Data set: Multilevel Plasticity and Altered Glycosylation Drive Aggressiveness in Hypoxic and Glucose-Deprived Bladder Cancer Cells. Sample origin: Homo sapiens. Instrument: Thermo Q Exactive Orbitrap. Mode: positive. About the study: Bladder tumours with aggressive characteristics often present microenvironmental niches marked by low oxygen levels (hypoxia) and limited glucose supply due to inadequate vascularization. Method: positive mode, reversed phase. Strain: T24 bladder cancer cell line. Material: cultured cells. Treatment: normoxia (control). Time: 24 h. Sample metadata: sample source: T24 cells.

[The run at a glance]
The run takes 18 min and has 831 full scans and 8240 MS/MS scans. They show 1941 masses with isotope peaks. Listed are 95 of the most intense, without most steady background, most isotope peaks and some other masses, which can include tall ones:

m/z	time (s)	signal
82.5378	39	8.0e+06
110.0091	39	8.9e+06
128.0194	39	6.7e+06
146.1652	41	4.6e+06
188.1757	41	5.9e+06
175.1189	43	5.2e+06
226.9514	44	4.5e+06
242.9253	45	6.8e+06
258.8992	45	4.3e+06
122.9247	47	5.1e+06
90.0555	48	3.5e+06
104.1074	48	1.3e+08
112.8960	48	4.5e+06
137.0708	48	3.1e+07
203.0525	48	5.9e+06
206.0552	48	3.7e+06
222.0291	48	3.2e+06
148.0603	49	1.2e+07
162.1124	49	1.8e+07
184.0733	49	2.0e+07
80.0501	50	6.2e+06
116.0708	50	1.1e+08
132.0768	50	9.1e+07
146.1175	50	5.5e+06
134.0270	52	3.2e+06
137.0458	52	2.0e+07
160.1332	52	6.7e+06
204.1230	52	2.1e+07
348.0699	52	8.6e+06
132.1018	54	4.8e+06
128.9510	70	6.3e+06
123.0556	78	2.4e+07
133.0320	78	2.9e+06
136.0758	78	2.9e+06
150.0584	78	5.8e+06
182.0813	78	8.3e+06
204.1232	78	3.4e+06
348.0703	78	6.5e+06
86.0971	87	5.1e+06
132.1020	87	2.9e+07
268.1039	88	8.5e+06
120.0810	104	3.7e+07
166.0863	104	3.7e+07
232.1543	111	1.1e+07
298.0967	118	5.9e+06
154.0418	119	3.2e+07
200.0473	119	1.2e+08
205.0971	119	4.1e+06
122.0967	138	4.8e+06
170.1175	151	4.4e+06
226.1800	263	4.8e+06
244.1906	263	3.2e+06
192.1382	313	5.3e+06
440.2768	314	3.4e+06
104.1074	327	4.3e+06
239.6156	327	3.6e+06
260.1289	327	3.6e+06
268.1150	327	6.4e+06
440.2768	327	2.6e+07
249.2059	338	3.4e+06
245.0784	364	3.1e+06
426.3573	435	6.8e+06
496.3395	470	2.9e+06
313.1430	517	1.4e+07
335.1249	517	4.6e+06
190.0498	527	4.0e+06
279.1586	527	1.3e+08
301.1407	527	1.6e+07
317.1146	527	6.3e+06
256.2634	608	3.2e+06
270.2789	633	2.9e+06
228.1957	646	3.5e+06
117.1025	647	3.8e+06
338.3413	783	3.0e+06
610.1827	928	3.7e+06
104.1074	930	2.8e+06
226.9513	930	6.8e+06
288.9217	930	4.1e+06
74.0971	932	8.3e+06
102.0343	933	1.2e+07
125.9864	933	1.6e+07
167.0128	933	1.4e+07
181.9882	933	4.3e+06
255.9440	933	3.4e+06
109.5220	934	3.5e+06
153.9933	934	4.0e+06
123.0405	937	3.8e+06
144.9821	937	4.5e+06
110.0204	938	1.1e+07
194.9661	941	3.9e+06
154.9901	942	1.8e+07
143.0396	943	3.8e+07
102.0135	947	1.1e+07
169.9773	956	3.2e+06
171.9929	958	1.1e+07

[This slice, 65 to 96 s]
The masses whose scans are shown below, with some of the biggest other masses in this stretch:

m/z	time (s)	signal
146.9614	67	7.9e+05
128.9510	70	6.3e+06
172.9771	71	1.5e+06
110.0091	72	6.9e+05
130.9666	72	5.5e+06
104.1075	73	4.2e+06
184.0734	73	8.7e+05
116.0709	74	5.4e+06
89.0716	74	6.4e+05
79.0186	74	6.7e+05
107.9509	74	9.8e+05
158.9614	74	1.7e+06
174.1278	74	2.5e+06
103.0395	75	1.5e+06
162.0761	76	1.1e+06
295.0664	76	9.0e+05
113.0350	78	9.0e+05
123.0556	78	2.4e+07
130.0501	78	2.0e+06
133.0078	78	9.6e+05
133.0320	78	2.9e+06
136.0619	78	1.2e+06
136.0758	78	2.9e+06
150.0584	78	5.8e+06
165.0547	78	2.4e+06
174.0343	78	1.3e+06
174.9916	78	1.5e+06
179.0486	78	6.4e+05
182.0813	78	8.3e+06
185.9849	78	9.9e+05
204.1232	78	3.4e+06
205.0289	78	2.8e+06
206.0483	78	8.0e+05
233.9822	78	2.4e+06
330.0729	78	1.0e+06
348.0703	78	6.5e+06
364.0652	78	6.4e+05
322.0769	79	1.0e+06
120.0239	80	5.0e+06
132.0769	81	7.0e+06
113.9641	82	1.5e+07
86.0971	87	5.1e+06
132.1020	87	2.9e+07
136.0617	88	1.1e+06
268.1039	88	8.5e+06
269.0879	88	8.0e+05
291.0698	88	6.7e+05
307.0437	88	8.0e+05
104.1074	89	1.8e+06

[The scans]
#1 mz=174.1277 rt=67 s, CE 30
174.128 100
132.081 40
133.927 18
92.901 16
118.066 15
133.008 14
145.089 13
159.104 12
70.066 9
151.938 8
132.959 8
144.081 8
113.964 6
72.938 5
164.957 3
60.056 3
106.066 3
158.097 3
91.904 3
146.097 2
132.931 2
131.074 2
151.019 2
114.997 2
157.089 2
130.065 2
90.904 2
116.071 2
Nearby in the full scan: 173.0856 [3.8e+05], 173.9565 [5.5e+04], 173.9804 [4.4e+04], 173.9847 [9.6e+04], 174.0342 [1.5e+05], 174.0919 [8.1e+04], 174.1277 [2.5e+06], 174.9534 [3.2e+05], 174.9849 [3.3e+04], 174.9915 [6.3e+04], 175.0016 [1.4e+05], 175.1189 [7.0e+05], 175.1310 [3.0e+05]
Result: The ion is C12H16N+. (p = 0.99).
Structure candidates for C12H15N [M+H]+, most likely first: 2,2,4-Trimethyl-1,2-dihydroquinoline, CC1=CC(C)(C)Nc2ccccc21 0.21 | other 0.79
Peaks: m/z 70.066 C4H8N+ | m/z 106.066 C7H8N+ (C5H8 lost) | m/z 118.066 C8H8N+ (C4H8 lost) | m/z 130.065 C9H8N+ (C3H8 lost) | m/z 132.081 C9H10N+ (C3H6 lost) | m/z 144.081 C10H10N+ (C2H6 lost) | m/z 145.089 C10H11N+• | m/z 146.097 C10H12N+ (C2H4 lost) | m/z 158.097 C11H12N+ (CH4 lost) | m/z 159.104 C11H13N+• | m/z 174.128 C12H16N+ precursor

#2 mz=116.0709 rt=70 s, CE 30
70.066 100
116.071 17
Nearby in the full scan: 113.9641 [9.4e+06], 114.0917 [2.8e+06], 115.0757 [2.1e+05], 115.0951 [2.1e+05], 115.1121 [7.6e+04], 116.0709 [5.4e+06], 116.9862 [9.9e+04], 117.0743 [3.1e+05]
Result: C5H9NO2, seen as [M+H]+; assigned to Proline, O=C(O)C1CCCN1. (p = 0.91). Likely class: Carboxylic acids and derivatives.
Structure candidates for C5H9NO2 [M+H]+, most likely first: Proline, O=C(O)C1CCCN1 0.91 | other 0.09
Peaks: m/z 70.066 C4H8N+ pyrrolinium (proline/pyrrolidine immonium) | m/z 116.071 C5H10NO2+ precursor

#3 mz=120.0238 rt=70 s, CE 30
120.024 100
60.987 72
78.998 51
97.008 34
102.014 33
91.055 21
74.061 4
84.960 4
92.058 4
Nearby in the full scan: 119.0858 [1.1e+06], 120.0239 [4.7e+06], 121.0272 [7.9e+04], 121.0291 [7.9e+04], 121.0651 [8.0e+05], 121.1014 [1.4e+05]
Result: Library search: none. No formula scored well. Mass differences fit H2O to 102.014.

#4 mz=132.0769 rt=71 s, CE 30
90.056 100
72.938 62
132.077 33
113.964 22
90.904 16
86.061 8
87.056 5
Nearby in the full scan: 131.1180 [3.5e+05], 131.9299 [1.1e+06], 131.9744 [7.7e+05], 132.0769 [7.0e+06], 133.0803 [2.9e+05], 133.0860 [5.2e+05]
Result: Likely Creatine, CN(CC(=O)O)C(=N)N (C4H9N3O2, [M+H]+). (p = 0.86).
Structure candidates for C4H9N3O2 [M+H]+, most likely first: Creatine, CN(CC(=O)O)C(=N)N 0.86 | other 0.14
Peaks: m/z 87.056 C3H7N2O+ (CH3NO lost) | m/z 90.056 C3H8NO2+ (CH2N2 lost) | m/z 132.077 C4H10N3O2+ precursor

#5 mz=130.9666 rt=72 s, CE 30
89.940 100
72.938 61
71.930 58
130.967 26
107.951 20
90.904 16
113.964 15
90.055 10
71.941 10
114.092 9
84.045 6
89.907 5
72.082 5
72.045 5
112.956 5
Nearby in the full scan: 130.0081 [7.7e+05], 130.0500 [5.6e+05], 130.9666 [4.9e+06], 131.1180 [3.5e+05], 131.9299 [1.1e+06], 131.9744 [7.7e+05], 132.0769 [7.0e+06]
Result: Reads as inorganic or metal-containing ion. (p = 0.80)

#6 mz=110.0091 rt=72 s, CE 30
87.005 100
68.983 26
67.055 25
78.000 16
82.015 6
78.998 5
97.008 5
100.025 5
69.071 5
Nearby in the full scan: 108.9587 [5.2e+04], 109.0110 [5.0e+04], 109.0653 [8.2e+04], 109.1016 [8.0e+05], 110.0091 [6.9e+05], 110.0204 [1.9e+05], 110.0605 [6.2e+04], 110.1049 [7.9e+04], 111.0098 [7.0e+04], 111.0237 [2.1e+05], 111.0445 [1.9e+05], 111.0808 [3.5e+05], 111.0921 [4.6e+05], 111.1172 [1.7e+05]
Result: Reads as magnesium adduct ion (MgC3H4NO2+). (p = 0.77)

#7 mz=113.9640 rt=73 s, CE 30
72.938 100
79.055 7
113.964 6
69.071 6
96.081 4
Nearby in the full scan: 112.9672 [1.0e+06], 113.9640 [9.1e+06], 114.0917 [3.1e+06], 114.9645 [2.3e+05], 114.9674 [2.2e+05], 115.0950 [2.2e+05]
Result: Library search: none. No formula scored well.

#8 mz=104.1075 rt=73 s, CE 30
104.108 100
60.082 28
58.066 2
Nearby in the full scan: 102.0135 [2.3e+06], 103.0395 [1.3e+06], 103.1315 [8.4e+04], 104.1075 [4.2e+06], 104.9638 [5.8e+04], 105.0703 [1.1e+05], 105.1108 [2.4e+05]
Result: Likely Choline, C[N+](C)(C)CCO (C5H14NO, [M]+). This scan alone may not settle the call. (p = 0.87).
Structure candidates for C5H14NO [M]+, most likely first: Choline, C[N+](C)(C)CCO 0.87 | other 0.13
Peaks: m/z 58.066 C3H8N+ dimethyliminium | m/z 60.082 C3H10N+ protonated trimethylamine | m/z 104.108 C5H14NO+ precursor

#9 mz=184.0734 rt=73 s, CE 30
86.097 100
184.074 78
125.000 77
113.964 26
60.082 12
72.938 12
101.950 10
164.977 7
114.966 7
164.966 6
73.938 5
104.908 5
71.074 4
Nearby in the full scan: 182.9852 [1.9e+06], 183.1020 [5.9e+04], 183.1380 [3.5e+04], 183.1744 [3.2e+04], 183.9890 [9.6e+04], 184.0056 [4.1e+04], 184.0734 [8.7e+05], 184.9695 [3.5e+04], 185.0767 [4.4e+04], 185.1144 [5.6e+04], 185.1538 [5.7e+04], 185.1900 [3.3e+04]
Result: The ion is C5H15NO4P+. (p = 0.99).
Peaks: m/z 60.082 C3H10N+ | m/z 86.097 C5H12N+ (H3PO4 lost) | m/z 125.000 C2H6O4P+ (C3H9N lost) | m/z 184.074 C5H15NO4P+ precursor

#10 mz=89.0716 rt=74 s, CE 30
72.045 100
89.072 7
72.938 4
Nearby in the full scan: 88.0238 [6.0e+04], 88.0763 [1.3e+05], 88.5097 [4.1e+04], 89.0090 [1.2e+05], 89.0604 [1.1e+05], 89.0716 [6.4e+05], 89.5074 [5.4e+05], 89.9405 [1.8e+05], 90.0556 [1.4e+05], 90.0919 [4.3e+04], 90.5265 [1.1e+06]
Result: Likely formula C3H8N2O ([M+H]+, ion C3H9N2O+). (p = 0.79) The spectrum may be mixed.
Structure candidates for C3H8N2O [M+H]+, most likely first: 1,1-Dimethylurea, CN(C)C(N)=O 0.07 | beta-alaninamide, NCCC(N)=O 0.07 | other 0.86
Peaks: m/z 72.045 C3H6NO+ (NH3 lost) | m/z 89.072 C3H9N2O+ precursor

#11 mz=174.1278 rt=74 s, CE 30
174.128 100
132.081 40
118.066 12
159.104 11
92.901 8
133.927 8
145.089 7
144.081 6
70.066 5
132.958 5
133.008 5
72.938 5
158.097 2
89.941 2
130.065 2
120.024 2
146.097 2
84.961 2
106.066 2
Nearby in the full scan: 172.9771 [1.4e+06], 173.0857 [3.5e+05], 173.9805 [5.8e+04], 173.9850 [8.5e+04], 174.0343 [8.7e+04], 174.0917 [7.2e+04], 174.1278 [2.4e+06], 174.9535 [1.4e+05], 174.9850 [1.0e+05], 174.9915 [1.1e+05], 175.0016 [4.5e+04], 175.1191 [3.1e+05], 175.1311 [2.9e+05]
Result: Likely 2,2,4-Trimethyl-1,2-dihydroquinoline, CC1=CC(C)(C)Nc2ccccc21 (C12H15N, [M+H]+). (p = 0.84).
Structure candidates for C12H15N [M+H]+, most likely first: 2,2,4-Trimethyl-1,2-dihydroquinoline, CC1=CC(C)(C)Nc2ccccc21 0.84 | other 0.16
Peaks: m/z 70.066 C4H8N+ | m/z 106.066 C7H8N+ (C5H8 lost) | m/z 118.066 C8H8N+ (C4H8 lost) | m/z 130.065 C9H8N+ (C3H8 lost) | m/z 132.081 C9H10N+ (C3H6 lost) | m/z 144.081 C10H10N+ (C2H6 lost) | m/z 145.089 C10H11N+• | m/z 146.097 C10H12N+ (C2H4 lost) | m/z 158.097 C11H12N+ (CH4 lost) | m/z 159.104 C11H13N+• | m/z 174.128 C12H16N+ precursor

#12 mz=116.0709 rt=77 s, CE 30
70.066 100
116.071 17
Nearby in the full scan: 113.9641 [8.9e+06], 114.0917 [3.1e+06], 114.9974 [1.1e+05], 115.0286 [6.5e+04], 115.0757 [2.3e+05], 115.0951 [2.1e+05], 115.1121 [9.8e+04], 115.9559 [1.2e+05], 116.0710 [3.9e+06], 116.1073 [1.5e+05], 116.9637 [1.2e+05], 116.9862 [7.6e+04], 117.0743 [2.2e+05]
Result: The ion is C5H10NO2+. (p = 1.00).
Structure candidates for C5H9NO2 [M+H]+, most likely first: Proline, O=C(O)C1CCCN1 0.34 | other 0.66
Peaks: m/z 70.066 C4H8N+ (CH2O2 lost) | m/z 116.071 C5H10NO2+ precursor

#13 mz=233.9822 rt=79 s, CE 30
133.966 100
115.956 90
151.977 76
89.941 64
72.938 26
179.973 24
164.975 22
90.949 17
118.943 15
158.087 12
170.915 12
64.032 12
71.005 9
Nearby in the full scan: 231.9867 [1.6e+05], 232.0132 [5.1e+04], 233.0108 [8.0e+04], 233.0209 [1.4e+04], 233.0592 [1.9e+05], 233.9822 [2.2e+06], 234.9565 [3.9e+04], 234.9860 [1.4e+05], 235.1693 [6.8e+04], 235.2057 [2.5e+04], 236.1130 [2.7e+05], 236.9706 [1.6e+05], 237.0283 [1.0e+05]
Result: Reads as inorganic or metal-containing ion. (p = 0.65)

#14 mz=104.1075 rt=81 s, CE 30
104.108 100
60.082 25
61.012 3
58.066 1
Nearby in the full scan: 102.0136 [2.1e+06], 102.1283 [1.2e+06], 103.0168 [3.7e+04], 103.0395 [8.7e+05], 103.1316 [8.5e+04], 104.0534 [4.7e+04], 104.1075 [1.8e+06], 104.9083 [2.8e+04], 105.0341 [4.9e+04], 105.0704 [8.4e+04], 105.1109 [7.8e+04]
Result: C5H14NO, seen as [M]+; assigned to Choline, C[N+](C)(C)CCO. (p = 0.91). Likely class: Organonitrogen compounds.
Structure candidates for C5H14NO [M]+, most likely first: Choline, C[N+](C)(C)CCO 0.91 | other 0.09
Peaks: m/z 58.066 C3H8N+ dimethyliminium | m/z 60.082 C3H10N+ protonated trimethylamine | m/z 104.108 C5H14NO+ precursor

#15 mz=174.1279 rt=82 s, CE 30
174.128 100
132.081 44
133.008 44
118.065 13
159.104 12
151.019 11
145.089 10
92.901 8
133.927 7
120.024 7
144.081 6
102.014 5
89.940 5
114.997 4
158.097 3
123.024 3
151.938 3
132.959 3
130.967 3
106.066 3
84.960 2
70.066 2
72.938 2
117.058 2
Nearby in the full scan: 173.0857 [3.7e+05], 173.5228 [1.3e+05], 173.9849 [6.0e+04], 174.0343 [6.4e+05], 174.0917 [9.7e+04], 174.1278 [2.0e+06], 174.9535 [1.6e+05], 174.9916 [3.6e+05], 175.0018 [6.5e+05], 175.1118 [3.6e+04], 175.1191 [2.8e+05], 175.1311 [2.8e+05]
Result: Likely 2,2,4-Trimethyl-1,2-dihydroquinoline, CC1=CC(C)(C)Nc2ccccc21 (C12H15N, [M+H]+).

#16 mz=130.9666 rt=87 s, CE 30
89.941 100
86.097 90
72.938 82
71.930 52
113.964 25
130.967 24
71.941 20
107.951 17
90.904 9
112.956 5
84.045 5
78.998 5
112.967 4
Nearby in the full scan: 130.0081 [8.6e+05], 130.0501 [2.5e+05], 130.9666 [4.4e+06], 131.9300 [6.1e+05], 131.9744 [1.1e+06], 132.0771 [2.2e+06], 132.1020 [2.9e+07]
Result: Reads as iron adduct ion (FeC2H5NO2+). (p = 0.97)

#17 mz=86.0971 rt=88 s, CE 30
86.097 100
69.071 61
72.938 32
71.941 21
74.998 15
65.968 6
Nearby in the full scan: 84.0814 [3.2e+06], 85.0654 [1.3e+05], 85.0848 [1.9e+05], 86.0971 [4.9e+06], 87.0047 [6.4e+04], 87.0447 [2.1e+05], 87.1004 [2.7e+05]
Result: Tentative composition C5H12N+.

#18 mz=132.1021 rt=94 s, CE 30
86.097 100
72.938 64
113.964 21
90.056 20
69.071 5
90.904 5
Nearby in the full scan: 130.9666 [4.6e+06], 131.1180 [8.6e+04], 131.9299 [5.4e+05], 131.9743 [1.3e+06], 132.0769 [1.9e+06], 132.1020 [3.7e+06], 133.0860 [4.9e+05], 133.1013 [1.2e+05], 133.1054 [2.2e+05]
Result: Likely formula C6H13NO2 ([M+H]+, ion C6H14NO2+). (p = 0.95).
Structure candidates for C6H13NO2 [M+H]+, most likely first: Leucine, CC(C)CC(N)C(=O)O 0.32 | Isoleucine, CCC(C)C(N)C(=O)O 0.14 | other 0.54
Peaks: m/z 69.071 C5H9+ (CH5NO2 lost) | m/z 86.097 C5H12N+ (CH2O2 lost) | m/z 90.056 C3H8NO2+ (C3H6 lost)

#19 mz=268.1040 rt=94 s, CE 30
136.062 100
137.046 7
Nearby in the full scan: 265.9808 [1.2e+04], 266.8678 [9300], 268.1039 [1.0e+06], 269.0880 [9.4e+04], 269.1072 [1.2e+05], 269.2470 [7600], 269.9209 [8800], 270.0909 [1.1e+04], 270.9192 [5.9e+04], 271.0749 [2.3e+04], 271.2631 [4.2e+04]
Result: C10H13N5O4, seen as [M+H]+; assigned to Adenosine, Nc1ncnc2c1ncn2C1OC(CO)C(O)C1O. (p = 0.92).
Structure candidates for C10H13N5O4 [M+H]+, most likely first: Adenosine, Nc1ncnc2c1ncn2C1OC(CO)C(O)C1O 0.92 | other 0.08
Peaks: m/z 136.062 C5H6N5+ protonated adenine | m/z 137.046 C5H5N4O+

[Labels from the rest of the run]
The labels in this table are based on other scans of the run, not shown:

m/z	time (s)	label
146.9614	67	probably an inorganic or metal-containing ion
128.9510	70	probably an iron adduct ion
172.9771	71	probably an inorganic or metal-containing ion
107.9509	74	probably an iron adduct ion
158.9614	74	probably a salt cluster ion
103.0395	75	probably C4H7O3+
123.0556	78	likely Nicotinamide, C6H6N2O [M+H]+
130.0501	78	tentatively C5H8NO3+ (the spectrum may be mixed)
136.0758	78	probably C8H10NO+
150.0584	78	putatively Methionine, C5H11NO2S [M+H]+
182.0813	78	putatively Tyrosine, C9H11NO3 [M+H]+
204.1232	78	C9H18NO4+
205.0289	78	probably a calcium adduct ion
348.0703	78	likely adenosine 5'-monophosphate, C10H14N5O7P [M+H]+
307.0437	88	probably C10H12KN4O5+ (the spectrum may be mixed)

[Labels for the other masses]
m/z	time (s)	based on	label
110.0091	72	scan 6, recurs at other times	probably a magnesium adduct ion (perhaps background, or a peak's tail)
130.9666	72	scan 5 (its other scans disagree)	probably an inorganic or metal-containing ion
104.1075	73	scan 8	likely Choline, C5H14NO [M]+
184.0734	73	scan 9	C5H15NO4P+
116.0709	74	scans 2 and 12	Proline, C5H9NO2 [M+H]+
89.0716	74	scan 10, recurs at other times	probably C3H8N2O [M+H]+ (the spectrum may be mixed) (perhaps background, or a peak's tail)
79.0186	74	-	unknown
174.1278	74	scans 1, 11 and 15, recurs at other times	likely 2,2,4-Trimethyl-1,2-dihydroquinoline, C12H15N [M+H]+, usually a lab contaminant (perhaps background, or a peak's tail)
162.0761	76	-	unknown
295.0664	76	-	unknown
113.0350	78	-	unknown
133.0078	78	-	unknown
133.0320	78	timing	probably [M+H-NH3]+ of the molecule that gives 150.0584 (putatively Methionine)
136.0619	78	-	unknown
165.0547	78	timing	probably [M+H-NH3]+ of the molecule that gives 182.0813 (putatively Tyrosine)
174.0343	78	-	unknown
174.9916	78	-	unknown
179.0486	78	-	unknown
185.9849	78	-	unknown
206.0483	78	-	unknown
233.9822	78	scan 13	probably an inorganic or metal-containing ion
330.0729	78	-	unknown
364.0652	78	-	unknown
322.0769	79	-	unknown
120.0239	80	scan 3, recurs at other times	unknown (perhaps background, or a peak's tail)
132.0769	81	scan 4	likely Creatine, C4H9N3O2 [M+H]+
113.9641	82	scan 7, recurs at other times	unknown (perhaps background, or a peak's tail)
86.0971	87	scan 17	tentatively C5H12N+
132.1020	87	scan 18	probably C6H13NO2 [M+H]+
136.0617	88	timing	probably an in-source fragment of the molecule that gives 268.1039 (Adenosine)
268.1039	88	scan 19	Adenosine, C10H13N5O4 [M+H]+
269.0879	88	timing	probably [M+H]+ of the molecule that gives 307.0437 (C10H12N4O5)
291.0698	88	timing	probably [M+Na]+ of the molecule that gives 307.0437 (C10H12N4O5)
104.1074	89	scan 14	Choline, C5H14NO [M]+

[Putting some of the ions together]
- At 78 s, 2 masses probably come from one molecule, putatively Tyrosine (C9H11NO3): 182.0813 [M+H]+ and 165.0547 [M+H-NH3]+.
- At 78 s, 2 masses probably come from one molecule, putatively Methionine (C5H11NO2S): 150.0584 [M+H]+ and 133.0320 [M+H-NH3]+.
- At 88 s, 2 masses probably come from one molecule, Adenosine (C10H13N5O4): 268.1039 [M+H]+ and 136.0617 fragment.
- At 88 s, 3 masses probably come from one molecule, C10H12N4O5: 307.0437 [M+K]+, 269.0879 [M+H]+ and 291.0698 [M+Na]+.